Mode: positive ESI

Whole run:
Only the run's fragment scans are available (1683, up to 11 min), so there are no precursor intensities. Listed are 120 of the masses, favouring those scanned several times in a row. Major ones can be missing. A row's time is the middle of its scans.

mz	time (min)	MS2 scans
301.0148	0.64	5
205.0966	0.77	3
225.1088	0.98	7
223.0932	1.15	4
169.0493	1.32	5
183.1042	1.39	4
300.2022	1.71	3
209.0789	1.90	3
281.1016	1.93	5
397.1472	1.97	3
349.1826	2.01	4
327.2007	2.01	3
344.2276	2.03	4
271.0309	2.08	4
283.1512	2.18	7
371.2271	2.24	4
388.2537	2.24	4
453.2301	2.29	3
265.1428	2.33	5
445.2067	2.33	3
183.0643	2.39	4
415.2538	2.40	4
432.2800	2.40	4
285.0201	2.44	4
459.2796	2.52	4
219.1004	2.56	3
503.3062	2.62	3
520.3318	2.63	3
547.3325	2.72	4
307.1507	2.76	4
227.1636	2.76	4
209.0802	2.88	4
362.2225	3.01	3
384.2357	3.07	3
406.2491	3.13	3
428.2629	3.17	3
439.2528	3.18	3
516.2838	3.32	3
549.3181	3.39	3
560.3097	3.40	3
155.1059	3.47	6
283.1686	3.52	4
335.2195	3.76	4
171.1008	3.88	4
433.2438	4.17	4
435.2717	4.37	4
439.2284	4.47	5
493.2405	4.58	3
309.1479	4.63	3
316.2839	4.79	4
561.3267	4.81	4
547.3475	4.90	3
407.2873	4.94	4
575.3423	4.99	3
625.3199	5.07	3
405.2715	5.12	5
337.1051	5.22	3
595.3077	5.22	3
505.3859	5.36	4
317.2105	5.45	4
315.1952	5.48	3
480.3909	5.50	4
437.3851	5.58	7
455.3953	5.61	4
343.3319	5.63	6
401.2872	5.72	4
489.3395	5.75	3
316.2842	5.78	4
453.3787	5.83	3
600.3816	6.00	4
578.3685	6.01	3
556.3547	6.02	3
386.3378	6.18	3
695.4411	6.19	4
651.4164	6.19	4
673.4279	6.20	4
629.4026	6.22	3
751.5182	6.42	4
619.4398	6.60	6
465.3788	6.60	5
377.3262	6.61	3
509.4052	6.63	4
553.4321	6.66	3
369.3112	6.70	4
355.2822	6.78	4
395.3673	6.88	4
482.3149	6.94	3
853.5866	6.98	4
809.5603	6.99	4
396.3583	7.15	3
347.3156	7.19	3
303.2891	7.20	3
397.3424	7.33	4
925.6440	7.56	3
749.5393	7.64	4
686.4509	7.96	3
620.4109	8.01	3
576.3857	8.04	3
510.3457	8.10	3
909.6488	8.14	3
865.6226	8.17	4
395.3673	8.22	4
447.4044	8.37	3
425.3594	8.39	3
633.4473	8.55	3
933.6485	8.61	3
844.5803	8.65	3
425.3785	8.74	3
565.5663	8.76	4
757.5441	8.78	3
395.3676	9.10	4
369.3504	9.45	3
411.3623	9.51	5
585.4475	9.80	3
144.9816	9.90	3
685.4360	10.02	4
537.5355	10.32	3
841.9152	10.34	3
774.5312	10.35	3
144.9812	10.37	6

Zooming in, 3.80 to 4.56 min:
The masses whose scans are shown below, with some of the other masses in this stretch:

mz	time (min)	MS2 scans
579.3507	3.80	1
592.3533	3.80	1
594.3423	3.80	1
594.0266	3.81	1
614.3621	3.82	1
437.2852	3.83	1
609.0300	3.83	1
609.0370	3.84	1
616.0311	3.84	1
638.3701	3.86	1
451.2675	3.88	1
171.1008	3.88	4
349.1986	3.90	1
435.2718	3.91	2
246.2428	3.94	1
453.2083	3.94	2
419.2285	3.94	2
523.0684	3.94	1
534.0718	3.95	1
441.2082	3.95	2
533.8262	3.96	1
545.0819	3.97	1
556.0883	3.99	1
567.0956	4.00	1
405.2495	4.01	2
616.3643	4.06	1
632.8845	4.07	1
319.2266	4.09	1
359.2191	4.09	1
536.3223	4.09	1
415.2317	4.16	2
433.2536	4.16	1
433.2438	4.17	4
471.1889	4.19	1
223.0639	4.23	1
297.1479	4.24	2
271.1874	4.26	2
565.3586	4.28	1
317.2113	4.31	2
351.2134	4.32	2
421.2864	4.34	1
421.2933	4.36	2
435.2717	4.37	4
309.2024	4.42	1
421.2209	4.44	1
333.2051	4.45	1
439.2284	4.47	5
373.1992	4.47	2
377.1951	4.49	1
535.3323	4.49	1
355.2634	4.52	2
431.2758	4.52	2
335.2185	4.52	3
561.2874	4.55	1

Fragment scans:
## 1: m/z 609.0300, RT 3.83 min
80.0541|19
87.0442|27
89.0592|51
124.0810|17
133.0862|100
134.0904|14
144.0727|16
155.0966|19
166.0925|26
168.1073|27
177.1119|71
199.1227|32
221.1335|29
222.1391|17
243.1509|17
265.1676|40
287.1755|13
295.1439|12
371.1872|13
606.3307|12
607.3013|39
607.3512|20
Fragments with one fitting formula: 89.0592 C4H9O2+, 87.0442 C4H7O2+. No confident formula. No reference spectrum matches.

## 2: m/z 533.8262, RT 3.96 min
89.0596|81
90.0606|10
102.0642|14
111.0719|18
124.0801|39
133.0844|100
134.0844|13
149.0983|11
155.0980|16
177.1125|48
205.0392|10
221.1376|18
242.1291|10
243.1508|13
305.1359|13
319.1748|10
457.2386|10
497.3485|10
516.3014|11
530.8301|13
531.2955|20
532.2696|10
Fragments with one fitting formula: 89.0596 C4H9O2+. No confident formula. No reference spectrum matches.

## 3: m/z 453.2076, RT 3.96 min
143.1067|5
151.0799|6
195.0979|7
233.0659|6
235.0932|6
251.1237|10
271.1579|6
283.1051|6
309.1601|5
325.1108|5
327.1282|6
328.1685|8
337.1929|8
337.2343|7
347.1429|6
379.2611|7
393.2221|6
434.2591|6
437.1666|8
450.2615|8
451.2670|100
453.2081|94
Best ion formula, uncertain: C21H34NaO9+. Another ion of the same compound would help confirm this.

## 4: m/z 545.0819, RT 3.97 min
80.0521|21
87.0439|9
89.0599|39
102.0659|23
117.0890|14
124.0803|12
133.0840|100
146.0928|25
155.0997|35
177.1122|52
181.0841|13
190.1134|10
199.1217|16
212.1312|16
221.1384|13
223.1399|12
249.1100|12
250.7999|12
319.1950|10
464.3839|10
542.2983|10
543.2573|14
Fragments with one fitting formula: 102.0659 C3H8N3O+, 89.0599 C4H9O2+, 87.0439 C4H7O2+. No confident formula. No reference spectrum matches.

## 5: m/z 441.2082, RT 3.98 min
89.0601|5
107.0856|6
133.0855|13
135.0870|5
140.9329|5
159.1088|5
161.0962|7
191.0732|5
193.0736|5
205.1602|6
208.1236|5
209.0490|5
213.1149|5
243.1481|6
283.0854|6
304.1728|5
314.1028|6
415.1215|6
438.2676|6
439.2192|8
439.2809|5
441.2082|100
Best ion formula, uncertain: C21H30N4NaO5+. Another ion of the same compound would help confirm this. Estimated probability 0.58.

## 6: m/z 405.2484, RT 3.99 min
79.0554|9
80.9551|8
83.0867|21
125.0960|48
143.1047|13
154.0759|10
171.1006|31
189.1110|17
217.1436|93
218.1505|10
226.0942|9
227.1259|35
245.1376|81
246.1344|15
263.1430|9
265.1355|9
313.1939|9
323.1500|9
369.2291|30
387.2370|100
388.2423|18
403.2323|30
Mass differences fit H2O to 387.2370. Fragment formulas: 387.2370 C20H35O7+, 245.1376 C12H21O5+, 125.0960 C8H13O+. Best ion formula, uncertain: C20H37O8+.

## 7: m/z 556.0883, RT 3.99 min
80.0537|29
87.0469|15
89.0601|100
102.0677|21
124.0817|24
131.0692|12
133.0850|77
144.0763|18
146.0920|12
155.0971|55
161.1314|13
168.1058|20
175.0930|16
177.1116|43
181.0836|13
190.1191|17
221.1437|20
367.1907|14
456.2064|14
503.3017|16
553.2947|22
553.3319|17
Fragments with one fitting formula: 161.1314 C12H17+. No confident formula. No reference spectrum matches.

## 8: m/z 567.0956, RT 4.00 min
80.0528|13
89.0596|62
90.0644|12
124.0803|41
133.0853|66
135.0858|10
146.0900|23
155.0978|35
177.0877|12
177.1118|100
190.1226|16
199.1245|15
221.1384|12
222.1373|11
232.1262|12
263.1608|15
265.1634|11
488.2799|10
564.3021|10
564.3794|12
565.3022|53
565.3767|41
Fragments with one fitting formula: 133.0853 C6H13O3+, 89.0596 C4H9O2+. No confident formula. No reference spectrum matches.

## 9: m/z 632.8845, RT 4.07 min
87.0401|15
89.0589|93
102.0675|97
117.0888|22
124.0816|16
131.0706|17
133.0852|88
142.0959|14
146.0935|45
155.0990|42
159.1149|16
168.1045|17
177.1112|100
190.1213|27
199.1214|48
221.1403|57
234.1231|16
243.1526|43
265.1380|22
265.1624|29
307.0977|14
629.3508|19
Fragments with one fitting formula: 133.0852 C6H13O3+, 89.0589 C4H9O2+. No confident formula. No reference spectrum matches.

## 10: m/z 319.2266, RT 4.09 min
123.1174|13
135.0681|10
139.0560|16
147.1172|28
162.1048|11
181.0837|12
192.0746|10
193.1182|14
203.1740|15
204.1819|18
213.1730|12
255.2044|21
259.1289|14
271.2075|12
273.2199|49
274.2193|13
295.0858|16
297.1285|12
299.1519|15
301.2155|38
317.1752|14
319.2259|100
Mass differences fit H2O to 301.2155, CH2O2 to 273.2199. No confident formula. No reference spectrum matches.

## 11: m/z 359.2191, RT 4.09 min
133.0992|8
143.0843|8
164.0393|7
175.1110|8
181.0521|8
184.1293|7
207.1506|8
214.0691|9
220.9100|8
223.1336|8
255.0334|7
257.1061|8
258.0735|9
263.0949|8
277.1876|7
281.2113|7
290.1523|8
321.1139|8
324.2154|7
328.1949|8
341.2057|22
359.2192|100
Fragments with one fitting formula: 143.0843 C11H11+. No confident formula. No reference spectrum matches.

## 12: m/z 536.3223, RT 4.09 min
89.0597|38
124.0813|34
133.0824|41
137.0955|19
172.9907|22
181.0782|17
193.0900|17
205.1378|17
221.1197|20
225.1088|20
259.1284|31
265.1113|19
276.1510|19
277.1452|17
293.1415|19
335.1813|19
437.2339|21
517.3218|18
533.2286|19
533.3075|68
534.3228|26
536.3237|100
Fragments with one fitting formula: 137.0955 C9H13O+, 89.0597 C4H9O2+. No confident formula. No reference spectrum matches.

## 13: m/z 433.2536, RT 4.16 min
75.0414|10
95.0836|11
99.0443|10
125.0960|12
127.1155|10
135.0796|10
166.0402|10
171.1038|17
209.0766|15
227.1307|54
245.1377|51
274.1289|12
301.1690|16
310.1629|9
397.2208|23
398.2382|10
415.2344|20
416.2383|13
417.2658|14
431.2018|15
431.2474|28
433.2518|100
Fragments with one fitting formula: 135.0796 C9H11O+, 125.0960 C8H13O+, 99.0443 C5H7O2+. No confident formula. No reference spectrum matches.

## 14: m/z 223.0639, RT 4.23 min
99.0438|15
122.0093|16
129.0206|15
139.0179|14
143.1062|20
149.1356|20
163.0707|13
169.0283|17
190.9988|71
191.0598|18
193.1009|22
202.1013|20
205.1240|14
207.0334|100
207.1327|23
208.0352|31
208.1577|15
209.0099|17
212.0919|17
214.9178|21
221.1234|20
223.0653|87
Likely siloxane background ion. This scan alone may not settle the call. Estimated probability 0.93.

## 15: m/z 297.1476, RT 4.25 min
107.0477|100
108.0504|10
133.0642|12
Ion C19H21O3+, likely [M+H]+ of C19H20O3; structure open. This scan alone may not settle the call. Estimated probability 0.73.
Possible structures for C19H20O3 [M+H]+ (probability):
  Platyphyllenone, O=C(C=CCCc1ccc(O)cc1)CCc1ccc(O)cc1, p=18%
  other, p=82%

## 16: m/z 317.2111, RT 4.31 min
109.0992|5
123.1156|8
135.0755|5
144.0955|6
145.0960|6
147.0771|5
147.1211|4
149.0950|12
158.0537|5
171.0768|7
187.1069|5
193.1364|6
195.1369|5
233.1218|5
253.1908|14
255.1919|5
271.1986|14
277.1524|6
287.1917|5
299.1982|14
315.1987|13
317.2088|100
Mass differences fit H2O to 299.1982. Peaks explained: 299.1982 C20H27O2+, 149.0950 C10H13O+. Composition C20H29O3+; not identified further.

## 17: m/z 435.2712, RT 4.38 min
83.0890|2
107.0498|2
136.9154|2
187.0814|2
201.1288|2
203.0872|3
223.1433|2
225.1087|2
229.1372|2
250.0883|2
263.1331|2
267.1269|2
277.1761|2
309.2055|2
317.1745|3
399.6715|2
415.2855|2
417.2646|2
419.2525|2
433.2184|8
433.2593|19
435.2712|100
Best ion formula, uncertain: C23H40NaO6+. This scan alone may not settle the call.

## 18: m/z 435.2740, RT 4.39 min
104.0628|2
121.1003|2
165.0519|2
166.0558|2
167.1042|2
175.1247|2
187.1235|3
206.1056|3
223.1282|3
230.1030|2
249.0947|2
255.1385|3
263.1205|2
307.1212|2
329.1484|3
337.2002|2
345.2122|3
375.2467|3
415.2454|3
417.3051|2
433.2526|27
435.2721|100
Best ion formula, uncertain: C23H40NaO6+. This scan alone may not settle the call.

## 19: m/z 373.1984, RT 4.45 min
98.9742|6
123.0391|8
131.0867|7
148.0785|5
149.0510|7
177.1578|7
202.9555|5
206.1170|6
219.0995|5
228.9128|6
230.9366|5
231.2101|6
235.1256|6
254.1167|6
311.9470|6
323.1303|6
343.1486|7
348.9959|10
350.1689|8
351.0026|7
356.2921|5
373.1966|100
Best ion formula, uncertain: C20H30NaO5+. This scan alone may not settle the call.

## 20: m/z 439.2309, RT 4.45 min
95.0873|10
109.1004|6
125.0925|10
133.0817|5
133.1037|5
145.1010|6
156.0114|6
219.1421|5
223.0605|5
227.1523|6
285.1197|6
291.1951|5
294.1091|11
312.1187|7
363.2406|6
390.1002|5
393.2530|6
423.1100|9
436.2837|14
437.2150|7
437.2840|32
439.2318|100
Fragments with one fitting formula: 145.1010 C11H13+, 109.1004 C8H13+. No confident formula. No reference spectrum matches.

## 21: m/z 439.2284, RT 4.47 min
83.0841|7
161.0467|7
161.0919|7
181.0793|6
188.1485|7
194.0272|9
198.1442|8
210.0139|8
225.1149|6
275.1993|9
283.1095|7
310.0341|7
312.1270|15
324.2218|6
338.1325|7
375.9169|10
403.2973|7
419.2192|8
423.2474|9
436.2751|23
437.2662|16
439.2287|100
Mass differences fit HF to 419.2192. No confident formula. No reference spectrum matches.

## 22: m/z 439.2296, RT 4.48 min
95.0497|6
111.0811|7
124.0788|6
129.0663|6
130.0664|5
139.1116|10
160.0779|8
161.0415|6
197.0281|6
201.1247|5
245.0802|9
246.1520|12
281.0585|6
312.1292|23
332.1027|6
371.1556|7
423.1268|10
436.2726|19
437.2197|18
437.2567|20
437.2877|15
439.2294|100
Best ion formula, uncertain: C21H36NaO8+. This spectrum alone may not be enough to confirm it.

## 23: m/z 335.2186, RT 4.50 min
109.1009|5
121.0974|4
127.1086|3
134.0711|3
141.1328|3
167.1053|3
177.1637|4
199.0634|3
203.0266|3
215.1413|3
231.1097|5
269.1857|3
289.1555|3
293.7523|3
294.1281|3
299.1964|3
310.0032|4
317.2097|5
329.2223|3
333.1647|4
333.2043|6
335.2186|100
Mass differences fit 2 H2O to 299.1964. Best ion formula, uncertain: C18H32NaO4+. This scan alone may not settle the call.

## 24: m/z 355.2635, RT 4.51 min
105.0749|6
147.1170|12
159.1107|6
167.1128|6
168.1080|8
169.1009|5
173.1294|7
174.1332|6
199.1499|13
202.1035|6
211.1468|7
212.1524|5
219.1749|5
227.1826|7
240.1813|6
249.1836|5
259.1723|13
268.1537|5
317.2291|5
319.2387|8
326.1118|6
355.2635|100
Best ion formula, uncertain: C24H35O2+. Another ion of the same compound would help confirm this.

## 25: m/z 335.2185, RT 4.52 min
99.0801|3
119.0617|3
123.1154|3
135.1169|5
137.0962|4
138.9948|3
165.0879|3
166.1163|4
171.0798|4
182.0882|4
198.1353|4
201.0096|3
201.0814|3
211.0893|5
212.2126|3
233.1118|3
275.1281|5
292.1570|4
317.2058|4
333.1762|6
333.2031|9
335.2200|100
Mass differences fit H2O to 317.2058. Fragments with one fitting formula: 137.0962 C9H13O+, 135.1169 C10H15+, 99.0801 C6H11O+. No confident formula. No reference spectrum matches.

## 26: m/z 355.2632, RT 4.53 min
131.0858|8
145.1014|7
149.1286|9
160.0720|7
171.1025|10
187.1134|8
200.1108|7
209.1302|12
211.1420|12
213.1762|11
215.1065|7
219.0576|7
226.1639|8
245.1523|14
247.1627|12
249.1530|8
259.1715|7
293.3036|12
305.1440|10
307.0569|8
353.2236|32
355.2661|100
No confident formula. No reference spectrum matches.

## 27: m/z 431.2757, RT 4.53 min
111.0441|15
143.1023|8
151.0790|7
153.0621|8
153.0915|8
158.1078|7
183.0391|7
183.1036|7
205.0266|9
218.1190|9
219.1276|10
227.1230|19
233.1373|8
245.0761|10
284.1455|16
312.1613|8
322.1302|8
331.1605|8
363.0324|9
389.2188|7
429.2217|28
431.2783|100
Fragments with one fitting formula: 111.0441 C6H7O2+. No confident formula. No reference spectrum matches.

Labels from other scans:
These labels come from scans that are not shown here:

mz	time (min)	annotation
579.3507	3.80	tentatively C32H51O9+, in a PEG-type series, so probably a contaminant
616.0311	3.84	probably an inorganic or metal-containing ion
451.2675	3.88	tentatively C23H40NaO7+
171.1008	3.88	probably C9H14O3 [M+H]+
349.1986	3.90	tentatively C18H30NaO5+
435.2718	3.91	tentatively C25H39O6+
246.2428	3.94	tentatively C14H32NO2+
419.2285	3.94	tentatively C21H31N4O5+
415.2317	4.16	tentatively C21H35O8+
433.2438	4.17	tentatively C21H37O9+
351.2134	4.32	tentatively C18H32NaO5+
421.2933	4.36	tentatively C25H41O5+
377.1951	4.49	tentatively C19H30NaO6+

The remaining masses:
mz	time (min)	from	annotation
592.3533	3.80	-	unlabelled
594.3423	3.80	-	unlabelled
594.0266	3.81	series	likely a PEG-type polymer or detergent, one of a series 44.026 Da apart in neutral mass
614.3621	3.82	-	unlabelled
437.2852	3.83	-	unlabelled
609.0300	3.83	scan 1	unlabelled
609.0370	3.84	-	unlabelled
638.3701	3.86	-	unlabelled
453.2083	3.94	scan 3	tentatively C21H34NaO9+
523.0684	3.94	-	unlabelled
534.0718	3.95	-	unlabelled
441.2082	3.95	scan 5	tentatively C21H30N4NaO5+
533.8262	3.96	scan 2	unlabelled
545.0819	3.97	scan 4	unlabelled
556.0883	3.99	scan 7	unlabelled
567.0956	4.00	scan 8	unlabelled
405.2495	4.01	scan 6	tentatively C20H37O8+
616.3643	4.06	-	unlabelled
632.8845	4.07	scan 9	unlabelled
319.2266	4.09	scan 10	unlabelled
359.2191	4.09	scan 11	unlabelled
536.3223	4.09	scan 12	unlabelled
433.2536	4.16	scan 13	unlabelled
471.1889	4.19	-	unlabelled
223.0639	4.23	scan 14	probably a siloxane background ion
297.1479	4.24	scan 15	probably C19H20O3 [M+H]+
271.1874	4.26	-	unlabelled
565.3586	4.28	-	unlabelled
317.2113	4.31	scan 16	probably C20H29O3+
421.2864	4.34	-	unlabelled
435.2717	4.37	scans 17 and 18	tentatively C23H40NaO6+
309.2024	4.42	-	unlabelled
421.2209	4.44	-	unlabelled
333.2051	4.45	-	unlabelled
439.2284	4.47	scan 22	tentatively C21H36NaO8+
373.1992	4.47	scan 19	tentatively C20H30NaO5+
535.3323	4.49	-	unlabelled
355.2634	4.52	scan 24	tentatively C24H35O2+
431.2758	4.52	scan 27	unlabelled
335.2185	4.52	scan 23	tentatively C18H32NaO4+
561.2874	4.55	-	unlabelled